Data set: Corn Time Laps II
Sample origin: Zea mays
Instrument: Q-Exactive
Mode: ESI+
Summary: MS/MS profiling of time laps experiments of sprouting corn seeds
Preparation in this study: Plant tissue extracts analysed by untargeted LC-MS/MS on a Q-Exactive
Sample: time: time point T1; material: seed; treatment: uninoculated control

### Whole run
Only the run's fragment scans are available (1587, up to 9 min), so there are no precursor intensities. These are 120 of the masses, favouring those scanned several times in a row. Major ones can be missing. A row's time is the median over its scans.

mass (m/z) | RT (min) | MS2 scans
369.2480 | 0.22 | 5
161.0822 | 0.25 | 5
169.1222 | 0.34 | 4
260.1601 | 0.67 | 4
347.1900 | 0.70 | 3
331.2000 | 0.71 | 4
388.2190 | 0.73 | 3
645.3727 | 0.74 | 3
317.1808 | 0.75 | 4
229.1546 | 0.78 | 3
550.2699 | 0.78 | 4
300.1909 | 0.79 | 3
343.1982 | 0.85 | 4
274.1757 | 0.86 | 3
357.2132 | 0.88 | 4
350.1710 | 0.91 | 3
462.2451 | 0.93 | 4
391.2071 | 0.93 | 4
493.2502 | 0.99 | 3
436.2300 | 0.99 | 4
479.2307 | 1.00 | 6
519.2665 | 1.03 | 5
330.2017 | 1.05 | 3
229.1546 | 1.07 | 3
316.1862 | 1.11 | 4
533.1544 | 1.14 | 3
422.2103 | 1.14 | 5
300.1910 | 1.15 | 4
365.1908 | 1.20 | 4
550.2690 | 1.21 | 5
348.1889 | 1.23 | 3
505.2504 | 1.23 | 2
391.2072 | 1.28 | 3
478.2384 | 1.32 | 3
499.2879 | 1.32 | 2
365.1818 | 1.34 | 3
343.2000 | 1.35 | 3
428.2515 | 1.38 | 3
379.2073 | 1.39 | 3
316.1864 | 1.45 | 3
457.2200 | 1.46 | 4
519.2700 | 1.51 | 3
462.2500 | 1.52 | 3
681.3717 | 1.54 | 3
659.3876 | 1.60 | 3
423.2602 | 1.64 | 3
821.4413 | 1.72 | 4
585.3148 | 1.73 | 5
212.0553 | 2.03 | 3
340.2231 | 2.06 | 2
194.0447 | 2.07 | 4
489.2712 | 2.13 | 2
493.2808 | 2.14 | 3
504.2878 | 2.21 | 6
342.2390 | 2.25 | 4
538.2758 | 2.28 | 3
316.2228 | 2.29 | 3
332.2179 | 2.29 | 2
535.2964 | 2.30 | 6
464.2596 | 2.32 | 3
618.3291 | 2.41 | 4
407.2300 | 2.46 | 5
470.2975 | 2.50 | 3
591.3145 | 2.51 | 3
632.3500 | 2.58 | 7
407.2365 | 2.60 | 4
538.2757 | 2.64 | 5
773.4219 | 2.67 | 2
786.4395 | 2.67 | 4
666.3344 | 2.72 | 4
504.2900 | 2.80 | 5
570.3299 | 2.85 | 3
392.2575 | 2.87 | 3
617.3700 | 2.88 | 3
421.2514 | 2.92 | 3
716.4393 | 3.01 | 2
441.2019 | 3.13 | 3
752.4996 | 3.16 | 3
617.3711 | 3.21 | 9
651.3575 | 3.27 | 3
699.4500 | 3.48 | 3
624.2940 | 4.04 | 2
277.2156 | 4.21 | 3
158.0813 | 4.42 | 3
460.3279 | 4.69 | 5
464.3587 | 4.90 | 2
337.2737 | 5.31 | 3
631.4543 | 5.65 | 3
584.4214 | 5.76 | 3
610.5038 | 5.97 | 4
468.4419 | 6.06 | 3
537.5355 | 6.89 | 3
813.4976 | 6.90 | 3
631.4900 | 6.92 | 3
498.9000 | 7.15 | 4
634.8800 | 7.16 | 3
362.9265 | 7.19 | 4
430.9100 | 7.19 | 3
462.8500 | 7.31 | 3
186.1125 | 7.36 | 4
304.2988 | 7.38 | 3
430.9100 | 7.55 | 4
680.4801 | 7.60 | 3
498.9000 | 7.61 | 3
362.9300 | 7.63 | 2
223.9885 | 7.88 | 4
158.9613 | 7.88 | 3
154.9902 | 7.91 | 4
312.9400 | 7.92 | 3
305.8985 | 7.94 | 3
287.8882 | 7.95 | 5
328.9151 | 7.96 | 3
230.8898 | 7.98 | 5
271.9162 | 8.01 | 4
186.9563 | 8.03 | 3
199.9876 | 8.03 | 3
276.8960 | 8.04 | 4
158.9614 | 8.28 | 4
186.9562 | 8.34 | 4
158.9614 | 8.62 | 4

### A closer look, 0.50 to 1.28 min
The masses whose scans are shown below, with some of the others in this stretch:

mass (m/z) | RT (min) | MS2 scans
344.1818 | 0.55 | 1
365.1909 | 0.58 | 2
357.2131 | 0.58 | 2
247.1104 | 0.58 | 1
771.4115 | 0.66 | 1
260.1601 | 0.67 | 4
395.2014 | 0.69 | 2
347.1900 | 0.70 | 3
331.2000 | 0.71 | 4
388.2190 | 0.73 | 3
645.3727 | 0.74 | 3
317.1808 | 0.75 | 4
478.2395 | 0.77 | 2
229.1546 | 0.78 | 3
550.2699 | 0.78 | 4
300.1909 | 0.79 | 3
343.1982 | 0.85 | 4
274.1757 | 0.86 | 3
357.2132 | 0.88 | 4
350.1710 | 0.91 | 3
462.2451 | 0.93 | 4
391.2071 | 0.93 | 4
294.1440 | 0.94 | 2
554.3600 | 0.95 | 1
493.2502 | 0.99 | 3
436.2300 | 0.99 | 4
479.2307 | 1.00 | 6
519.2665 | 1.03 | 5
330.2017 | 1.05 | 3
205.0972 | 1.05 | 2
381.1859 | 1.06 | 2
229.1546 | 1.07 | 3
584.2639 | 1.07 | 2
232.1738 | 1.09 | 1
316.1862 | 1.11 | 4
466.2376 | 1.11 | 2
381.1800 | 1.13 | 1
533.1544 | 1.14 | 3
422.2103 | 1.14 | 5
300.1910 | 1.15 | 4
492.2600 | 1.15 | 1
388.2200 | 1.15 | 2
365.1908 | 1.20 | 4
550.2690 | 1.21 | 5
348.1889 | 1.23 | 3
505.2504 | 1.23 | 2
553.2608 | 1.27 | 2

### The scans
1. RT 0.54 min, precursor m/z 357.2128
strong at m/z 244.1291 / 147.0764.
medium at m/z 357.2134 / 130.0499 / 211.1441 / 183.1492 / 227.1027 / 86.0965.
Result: [M+H]+ of C16H28N4O5; a weak lead is Ile-Pro-Gln, CCC(C)C(N)C(=O)N1CCCC1C(=O)NC(CCC(N)=O)C(=O)O or something close to it. Estimated probability 0.53.
Assigned peaks:
86.0965: C5H12N+
130.0499: C5H8NO3+
147.0764: C5H11N2O3+
183.1492: C10H19N2O+
211.1441: C11H19N2O2+
227.1027: C10H15N2O4+
244.1291: C10H18N3O4+
357.2134: precursor
Ranked candidates for C16H28N4O5 [M+H]+:
Ile-Pro-Gln, CCC(C)C(N)C(=O)N1CCCC1C(=O)NC(CCC(N)=O)C(=O)O 38%
Leu-Pro-Gln, CC(C)CC(N)C(=O)N1CCCC1C(=O)NC(CCC(N)=O)C(=O)O 20%
other 42%

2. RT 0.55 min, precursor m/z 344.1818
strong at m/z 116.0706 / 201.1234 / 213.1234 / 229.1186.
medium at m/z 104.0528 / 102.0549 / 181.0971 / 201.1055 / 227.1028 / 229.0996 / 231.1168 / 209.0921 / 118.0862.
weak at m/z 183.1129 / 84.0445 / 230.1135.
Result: [M+H]+ of C15H25N3O6; a weak lead is Val-Glu-Pro, CC(C)C(N)C(=O)NC(CCC(=O)O)C(=O)N1CCCC1C(=O)O or something close to it. Estimated probability 0.61. Likely class: Carboxylic acids and derivatives.
Assigned peaks:
84.0445: C4H6NO+
102.0549: C4H8NO2+
116.0706: C5H10NO2+
118.0862: C5H12NO2+
181.0971: C9H13N2O2+
183.1129: C9H15N2O2+
201.1234: C9H17N2O3+
209.0921: C10H13N2O3+
213.1234: C10H17N2O3+
227.1028: C10H15N2O4+
229.1186: C10H17N2O4+

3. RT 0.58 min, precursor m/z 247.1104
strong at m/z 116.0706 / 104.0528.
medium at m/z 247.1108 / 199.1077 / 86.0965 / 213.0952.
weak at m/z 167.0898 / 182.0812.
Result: Likely Methionylproline, CSCCC(N)C(=O)N1CCCC1C(=O)O or a close isomer (C10H18N2O3S, [M+H]+). Estimated probability 0.77. Likely class: Carboxylic acids and derivatives.
Assigned peaks:
86.0965: C5H12N+
104.0528: C4H10NS+
116.0706: C5H10NO2+
199.1077: C9H15N2O3+
247.1108: precursor

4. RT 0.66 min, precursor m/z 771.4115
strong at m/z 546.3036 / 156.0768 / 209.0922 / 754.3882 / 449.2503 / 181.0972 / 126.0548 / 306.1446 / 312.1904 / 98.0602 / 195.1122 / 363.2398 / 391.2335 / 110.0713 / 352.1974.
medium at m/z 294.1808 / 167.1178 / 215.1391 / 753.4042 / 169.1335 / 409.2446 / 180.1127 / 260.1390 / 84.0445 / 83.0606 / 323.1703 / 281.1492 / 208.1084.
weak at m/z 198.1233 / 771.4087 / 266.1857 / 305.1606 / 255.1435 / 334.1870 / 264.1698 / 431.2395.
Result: Losses from the precursor: NH3 to 754.3882, H2O to 753.4042. Fragments with one fitting formula: 98.0602 C5H8NO+, 84.0445 C4H6NO+, 83.0606 C4H7N2+.

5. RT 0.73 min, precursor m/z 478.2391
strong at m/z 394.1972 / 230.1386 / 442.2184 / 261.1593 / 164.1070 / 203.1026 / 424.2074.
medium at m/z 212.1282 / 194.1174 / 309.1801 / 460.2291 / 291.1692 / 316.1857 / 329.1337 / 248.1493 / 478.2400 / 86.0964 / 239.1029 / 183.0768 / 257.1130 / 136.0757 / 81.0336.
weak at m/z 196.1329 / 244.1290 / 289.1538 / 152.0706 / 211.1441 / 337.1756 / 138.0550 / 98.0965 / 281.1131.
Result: Losses from the precursor: H2O to 460.2291, 2 H2O to 442.2184, 3 H2O to 424.2074, C6H10O5 to 316.1857. Fragments with one fitting formula: 86.0964 C5H12N+, 81.0336 C5H5O+. Formula candidates: C20H36N3O10+, score 0.47.

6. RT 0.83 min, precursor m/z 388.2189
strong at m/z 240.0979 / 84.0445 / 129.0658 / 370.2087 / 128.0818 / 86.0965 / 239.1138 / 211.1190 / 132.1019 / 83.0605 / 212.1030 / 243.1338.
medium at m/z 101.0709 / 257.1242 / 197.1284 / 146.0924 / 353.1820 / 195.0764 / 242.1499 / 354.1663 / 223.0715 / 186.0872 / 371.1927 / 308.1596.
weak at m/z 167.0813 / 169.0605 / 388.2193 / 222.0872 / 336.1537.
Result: Ion C16H30N5O6+, likely [M+H]+ of C16H29N5O6; structure open. Estimated probability 1.00.
Assigned peaks:
83.0605: C4H7N2+
84.0445: C4H6NO+
86.0965: C5H12N+
101.0709: C4H9N2O+
128.0818: C5H10N3O+
129.0658: C5H9N2O2+
132.1019: C6H14NO2+
146.0924: C5H12N3O2+
167.0813: C8H11N2O2+
169.0605: C7H9N2O3+
186.0872: C7H12N3O3+
195.0764: C9H11N2O3+
197.1284: C10H17N2O2+
211.1190: C9H15N4O2+
212.1030: C9H14N3O3+
239.1138: C10H15N4O3+
240.0979: C10H14N3O4+
242.1499: C11H20N3O3+
243.1338: C11H19N2O4+
257.1242: C10H17N4O4+
308.1596: C15H22N3O4+
353.1820: C16H25N4O5+
370.2087: C16H28N5O5+
371.1927: C16H27N4O6+
388.2193: precursor
Ranked candidates for C16H29N5O6 [M+H]+:
Gln-Gln-Leu, CC(C)CC(NC(=O)C(CCC(N)=O)NC(=O)C(N)CCC(N)=O)C(=O)O 28%
Gln-Gln-Ile, CCC(C)C(NC(=O)C(CCC(N)=O)NC(=O)C(N)CCC(N)=O)C(=O)O 15%
other 57%

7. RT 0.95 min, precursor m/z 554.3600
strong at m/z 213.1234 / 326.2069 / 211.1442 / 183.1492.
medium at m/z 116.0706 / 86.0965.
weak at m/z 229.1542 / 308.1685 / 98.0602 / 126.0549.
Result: Fragments with one fitting formula: 116.0706 C5H10NO2+, 86.0965 C5H12N+.

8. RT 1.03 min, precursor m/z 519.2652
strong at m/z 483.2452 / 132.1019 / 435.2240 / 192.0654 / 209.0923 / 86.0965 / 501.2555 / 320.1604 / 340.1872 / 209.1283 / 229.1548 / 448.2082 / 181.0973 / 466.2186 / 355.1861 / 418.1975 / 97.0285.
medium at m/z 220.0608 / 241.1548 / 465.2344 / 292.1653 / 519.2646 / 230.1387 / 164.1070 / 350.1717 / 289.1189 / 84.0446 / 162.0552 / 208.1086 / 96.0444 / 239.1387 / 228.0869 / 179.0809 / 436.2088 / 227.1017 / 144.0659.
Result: Ion C22H39N4O10+, likely [M+H]+ of C22H38N4O10; structure open. Estimated probability 0.75.
Assigned peaks:
84.0446: C4H6NO+
86.0965: C5H12N+
96.0444: C5H6NO+
97.0285: C5H5O2+
132.1019: C6H14NO2+
144.0659: C6H10NO3+
162.0552: C9H8NO2+
164.1070: C10H14NO+
179.0809: C9H11N2O2+
181.0973: C9H13N2O2+
192.0654: C10H10NO3+
208.1086: C10H14N3O2+
209.0923: C10H13N2O3+
209.1283: C11H17N2O2+
220.0608: C11H10NO4+
227.1017: C10H15N2O4+
228.0869: C10H14NO5+
229.1548: C11H21N2O3+
230.1387: C11H20NO4+
239.1387: C12H19N2O3+
241.1548: C12H21N2O3+
292.1653: C15H22N3O3+
320.1604: C18H24O5+•
340.1872: C16H26N3O5+
350.1717: C19H26O6+•
355.1861: C17H27N2O6+
418.1975: C21H28N3O6+
436.2088: C21H30N3O7+
448.2082: C22H30N3O7+
465.2344: C22H33N4O7+
466.2186: C22H32N3O8+
483.2452: C22H35N4O8+
501.2555: C22H37N4O9+
519.2646: precursor

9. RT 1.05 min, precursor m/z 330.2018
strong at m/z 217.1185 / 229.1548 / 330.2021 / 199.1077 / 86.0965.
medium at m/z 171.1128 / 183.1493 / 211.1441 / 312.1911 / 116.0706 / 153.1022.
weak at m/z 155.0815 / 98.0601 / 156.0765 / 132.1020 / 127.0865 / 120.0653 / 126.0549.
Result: Ion C15H28N3O5+, likely [M+H]+ of C15H27N3O5; structure open. Estimated probability 1.00.
Assigned peaks:
86.0965: C5H12N+
98.0601: C5H8NO+
116.0706: C5H10NO2+
153.1022: C8H13N2O+
155.0815: C7H11N2O2+
171.1128: C8H15N2O2+
183.1493: C10H19N2O+
199.1077: C9H15N2O3+
211.1441: C11H19N2O2+
217.1185: C9H17N2O4+
229.1548: C11H21N2O3+
312.1911: C15H26N3O4+
330.2021: precursor
Ranked candidates for C15H27N3O5 [M+H]+:
Thr-Pro-Ile, CCC(C)C(NC(=O)C1CCCN1C(=O)C(N)C(C)O)C(=O)O 20%
Thr-Pro-Leu, CC(C)CC(NC(=O)C1CCCN1C(=O)C(N)C(C)O)C(=O)O 4%
other 76%

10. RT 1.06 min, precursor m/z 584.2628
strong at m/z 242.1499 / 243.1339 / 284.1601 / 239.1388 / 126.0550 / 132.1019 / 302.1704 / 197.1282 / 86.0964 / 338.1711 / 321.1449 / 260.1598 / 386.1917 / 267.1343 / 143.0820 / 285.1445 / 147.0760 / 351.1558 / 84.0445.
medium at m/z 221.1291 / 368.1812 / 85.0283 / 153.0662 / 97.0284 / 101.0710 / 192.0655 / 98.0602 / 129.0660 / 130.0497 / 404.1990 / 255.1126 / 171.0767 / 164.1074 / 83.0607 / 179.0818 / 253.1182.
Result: Losses from the precursor: C6H12O6 to 404.1990, C12H20O10 to 260.1598. Fragments with one fitting formula: 164.1074 C10H14NO+, 147.0760 C5H11N2O3+, 130.0497 C5H8NO3+, 101.0710 C4H9N2O+, 98.0602 C5H8NO+, 86.0964 C5H12N+, 85.0283 C4H5O2+, 84.0445 C4H6NO+, 83.0607 C4H7N2+. Often a marker: 86.0964 (leucine or isoleucine immonium), 84.0445 (glutamate or glutamine fragment); isomers are possible.

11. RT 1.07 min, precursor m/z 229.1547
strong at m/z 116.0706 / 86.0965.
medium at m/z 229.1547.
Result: Ion C11H21N2O3+, likely [M+H]+ of C11H20N2O3; structure open. Estimated probability 0.99. Likely class: Carboxylic acids and derivatives.
Assigned peaks:
86.0965: C5H12N+
116.0706: C5H10NO2+
229.1547: precursor
Ranked candidates for C11H20N2O3 [M+H]+:
H-Ile-Pro-OH, CCC(C)C(N)C(=O)N1CCCC1C(=O)O 29%
Leucylproline, CC(C)CC(N)C(=O)N1CCCC1C(=O)O 17%
other 54%

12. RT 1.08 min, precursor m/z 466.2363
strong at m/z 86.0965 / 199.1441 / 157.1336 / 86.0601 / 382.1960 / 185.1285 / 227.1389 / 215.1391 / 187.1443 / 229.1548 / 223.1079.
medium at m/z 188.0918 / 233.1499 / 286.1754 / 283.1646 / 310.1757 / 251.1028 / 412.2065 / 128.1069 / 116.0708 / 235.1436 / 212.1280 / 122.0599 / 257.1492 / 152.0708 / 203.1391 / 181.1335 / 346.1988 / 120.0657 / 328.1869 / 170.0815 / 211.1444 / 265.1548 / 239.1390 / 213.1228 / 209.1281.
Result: Losses from the precursor: 3 H2O to 412.2065. Fragments with one fitting formula: 170.0815 C8H12NO3+, 152.0708 C8H10NO2+, 120.0657 C4H10NO3+, 116.0708 C5H10NO2+, 86.0965 C5H12N+, 86.0601 C4H8NO+. Often a marker: 86.0965 (leucine or isoleucine immonium); isomers are possible. Formula candidates: C23H36N3O5S+, score 0.17.

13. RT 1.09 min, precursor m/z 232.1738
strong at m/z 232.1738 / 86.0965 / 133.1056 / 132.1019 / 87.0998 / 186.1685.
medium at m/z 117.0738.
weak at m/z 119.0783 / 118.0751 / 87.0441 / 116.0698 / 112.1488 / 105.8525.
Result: Composition C11H23N2O3+; not identified further. The selected precursor is its M+1 isotope peak.

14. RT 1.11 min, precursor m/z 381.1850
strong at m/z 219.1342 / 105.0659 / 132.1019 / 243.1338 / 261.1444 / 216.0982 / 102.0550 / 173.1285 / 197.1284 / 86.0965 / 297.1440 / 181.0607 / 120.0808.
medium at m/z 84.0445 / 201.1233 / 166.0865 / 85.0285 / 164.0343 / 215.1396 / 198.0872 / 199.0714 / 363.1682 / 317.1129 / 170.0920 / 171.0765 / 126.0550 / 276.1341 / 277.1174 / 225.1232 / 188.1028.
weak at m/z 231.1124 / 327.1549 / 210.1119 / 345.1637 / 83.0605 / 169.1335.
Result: Ion C15H29N2O9+, likely [M+H]+ of C15H28N2O9; structure open. This scan alone may not settle the call. Estimated probability 0.82.
Assigned peaks:
83.0605: C4H7N2+
84.0445: C4H6NO+
85.0285: C4H5O2+
86.0965: C5H12N+
102.0550: C4H8NO2+
105.0659: C3H9N2O2+
120.0808: C8H10N+
126.0550: C6H8NO2+
132.1019: C6H14NO2+
164.0343: C8H6NO3+
166.0865: C9H12NO2+
169.1335: C9H17N2O+
171.0765: C7H11N2O3+
173.1285: C8H17N2O2+
181.0607: C8H9N2O3+
197.1284: C10H17N2O2+
199.0714: C8H11N2O4+
201.1233: C9H17N2O3+
215.1396: C10H19N2O3+
219.1342: C9H19N2O4+
231.1124: C13H15N2O2+
243.1338: C11H19N2O4+
261.1444: C11H21N2O5+
277.1174: C14H17N2O4+
297.1440: C14H21N2O5+
327.1549: C15H23N2O6+
345.1637: C15H25N2O7+

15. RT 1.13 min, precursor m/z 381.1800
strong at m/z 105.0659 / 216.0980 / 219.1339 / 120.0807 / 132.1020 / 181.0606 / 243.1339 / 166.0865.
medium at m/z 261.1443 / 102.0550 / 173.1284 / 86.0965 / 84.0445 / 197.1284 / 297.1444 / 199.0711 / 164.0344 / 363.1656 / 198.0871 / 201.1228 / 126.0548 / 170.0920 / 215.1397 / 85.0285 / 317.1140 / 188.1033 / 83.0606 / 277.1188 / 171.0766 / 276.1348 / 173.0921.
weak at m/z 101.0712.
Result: Formula candidates: C14H29N4O6S+, score 0.51. If right, neutral C14H28N4O6S, [M+H]+. If C14H29N4O6S+: assigned product ions: 297.1444 C14H21N2O5+, 276.1348 C14H18N3O3+, 261.1443 C11H21N2O5+, 243.1339 C11H19N2O4+, 219.1339 C9H19N2O4+, 216.0980 C8H14N3O4+, 215.1397 C10H19N2O3+, 201.1228 C9H17N2O3+, 199.0711 C8H11N2O4+, 198.0871 C8H12N3O3+, 197.1284 C10H17N2O2+, 188.1033 C7H14N3O3+, 181.0606 C8H9N2O3+, 173.1284 C8H17N2O2+, 173.0921 C7H13N2O3+, 171.0766 C7H11N2O3+, 170.0920 C7H12N3O2+, 166.0865 C9H12NO2+, 164.0344 C8H6NO3+, 132.1020 C6H14NO2+, 126.0548 C6H8NO2+, 120.0807 C8H10N+, 105.0659 C3H9N2O2+, 102.0550 C4H8NO2+, 101.0712 C4H9N2O+, 86.0965 C5H12N+, 85.0285 C4H5O2+, 84.0445 C4H6NO+, 83.0606 C4H7N2+.

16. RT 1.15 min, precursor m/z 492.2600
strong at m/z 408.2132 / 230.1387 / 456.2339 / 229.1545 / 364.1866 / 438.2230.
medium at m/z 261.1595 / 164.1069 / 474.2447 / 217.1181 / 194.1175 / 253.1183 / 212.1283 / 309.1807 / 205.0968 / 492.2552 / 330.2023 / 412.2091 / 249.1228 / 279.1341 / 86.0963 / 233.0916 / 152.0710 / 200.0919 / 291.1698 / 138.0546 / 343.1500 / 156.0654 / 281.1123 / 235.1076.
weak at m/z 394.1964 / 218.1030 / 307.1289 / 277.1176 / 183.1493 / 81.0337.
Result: Fragments with one fitting formula: 152.0710 C8H10NO2+, 86.0963 C5H12N+.

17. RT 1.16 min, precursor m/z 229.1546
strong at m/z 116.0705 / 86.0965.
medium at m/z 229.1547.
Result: Ion C11H21N2O3+, likely [M+H]+ of C11H20N2O3; structure open. Estimated probability 0.99. Likely class: Carboxylic acids and derivatives.
Assigned peaks:
86.0965: C5H12N+
116.0705: C5H10NO2+
229.1547: precursor
Ranked candidates for C11H20N2O3 [M+H]+:
H-Ile-Pro-OH, CCC(C)C(N)C(=O)N1CCCC1C(=O)O 29%
Leucylproline, CC(C)CC(N)C(=O)N1CCCC1C(=O)O 17%
other 54%

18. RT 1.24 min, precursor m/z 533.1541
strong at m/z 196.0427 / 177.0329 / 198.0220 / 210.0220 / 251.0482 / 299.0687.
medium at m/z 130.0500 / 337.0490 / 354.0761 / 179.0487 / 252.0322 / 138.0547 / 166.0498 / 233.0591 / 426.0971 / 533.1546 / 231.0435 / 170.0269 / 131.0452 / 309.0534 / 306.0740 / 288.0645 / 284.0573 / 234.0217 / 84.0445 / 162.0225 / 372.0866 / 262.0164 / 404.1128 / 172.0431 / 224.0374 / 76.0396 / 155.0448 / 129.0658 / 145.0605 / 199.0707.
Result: Ion C20H29N4O11S+, likely [M+H]+ of C20H28N4O11S; structure open. Estimated probability 0.81. Likely class: Carboxylic acids and derivatives.
Assigned peaks:
76.0396: C2H6NO2+
84.0445: C4H6NO+
129.0658: C5H9N2O2+
130.0500: C5H8NO3+
131.0452: C4H7N2O3+
138.0547: C7H8NO2+
145.0605: C5H9N2O3+
155.0448: C6H7N2O3+
162.0225: C5H8NO3S+
166.0498: C8H8NO3+
170.0269: C7H8NO2S+
172.0431: C7H10NO2S+
196.0427: C9H10NO2S+
198.0220: C8H8NO3S+
199.0707: C8H11N2O4+
210.0220: C9H8NO3S+
224.0374: C10H10NO3S+
299.0687: C12H15N2O5S+
306.0740: C10H16N3O6S+
309.0534: C13H13N2O5S+
337.0490: C14H13N2O6S+
372.0866: C14H18N3O7S+
404.1128: C15H22N3O8S+
426.0971: C17H20N3O8S+
533.1546: precursor

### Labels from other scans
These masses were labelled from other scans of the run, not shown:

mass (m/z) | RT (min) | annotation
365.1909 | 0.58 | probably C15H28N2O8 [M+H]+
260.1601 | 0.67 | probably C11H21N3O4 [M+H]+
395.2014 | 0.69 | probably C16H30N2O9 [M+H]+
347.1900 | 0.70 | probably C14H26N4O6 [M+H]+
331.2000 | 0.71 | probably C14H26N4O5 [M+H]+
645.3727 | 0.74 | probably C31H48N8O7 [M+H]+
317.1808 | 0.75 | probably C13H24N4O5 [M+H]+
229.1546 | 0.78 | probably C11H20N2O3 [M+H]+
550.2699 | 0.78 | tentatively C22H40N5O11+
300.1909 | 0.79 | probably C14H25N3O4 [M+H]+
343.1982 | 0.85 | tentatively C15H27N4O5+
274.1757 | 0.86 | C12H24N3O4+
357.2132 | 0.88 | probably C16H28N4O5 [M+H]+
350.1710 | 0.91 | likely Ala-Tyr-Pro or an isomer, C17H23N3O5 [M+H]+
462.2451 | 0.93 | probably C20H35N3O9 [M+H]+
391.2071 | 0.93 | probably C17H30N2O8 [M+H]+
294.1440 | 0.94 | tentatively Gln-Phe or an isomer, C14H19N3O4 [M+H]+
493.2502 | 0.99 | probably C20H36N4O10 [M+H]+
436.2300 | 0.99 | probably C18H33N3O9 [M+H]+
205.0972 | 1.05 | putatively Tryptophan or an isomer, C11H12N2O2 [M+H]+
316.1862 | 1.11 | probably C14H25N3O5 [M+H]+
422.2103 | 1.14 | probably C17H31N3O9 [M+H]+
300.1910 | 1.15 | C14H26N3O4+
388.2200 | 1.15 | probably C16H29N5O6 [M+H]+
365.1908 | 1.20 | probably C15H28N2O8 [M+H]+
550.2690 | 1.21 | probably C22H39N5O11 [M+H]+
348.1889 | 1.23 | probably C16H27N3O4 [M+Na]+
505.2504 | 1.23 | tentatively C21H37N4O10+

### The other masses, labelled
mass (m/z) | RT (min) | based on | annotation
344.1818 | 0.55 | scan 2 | tentatively Val-Glu-Pro or an isomer, C15H25N3O6 [M+H]+
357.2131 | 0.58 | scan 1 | tentatively Ile-Pro-Gln or an isomer, C16H28N4O5 [M+H]+
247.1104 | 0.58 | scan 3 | likely Methionylproline or an isomer, C10H18N2O3S [M+H]+
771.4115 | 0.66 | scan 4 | unlabelled
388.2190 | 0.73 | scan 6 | probably C16H29N5O6 [M+H]+
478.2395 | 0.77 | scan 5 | unlabelled
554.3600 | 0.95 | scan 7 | unlabelled
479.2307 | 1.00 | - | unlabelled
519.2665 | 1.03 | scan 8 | probably C22H38N4O10 [M+H]+
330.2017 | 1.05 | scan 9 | probably C15H27N3O5 [M+H]+
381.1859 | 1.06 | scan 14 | probably C15H28N2O9 [M+H]+
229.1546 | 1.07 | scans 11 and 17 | probably C11H20N2O3 [M+H]+
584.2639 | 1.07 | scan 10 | unlabelled
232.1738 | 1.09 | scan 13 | perhaps an isotope peak of C11H23N2O3+
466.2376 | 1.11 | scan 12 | unlabelled
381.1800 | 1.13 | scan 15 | unlabelled
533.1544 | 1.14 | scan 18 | probably C20H28N4O11S [M+H]+
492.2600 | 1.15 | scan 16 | unlabelled
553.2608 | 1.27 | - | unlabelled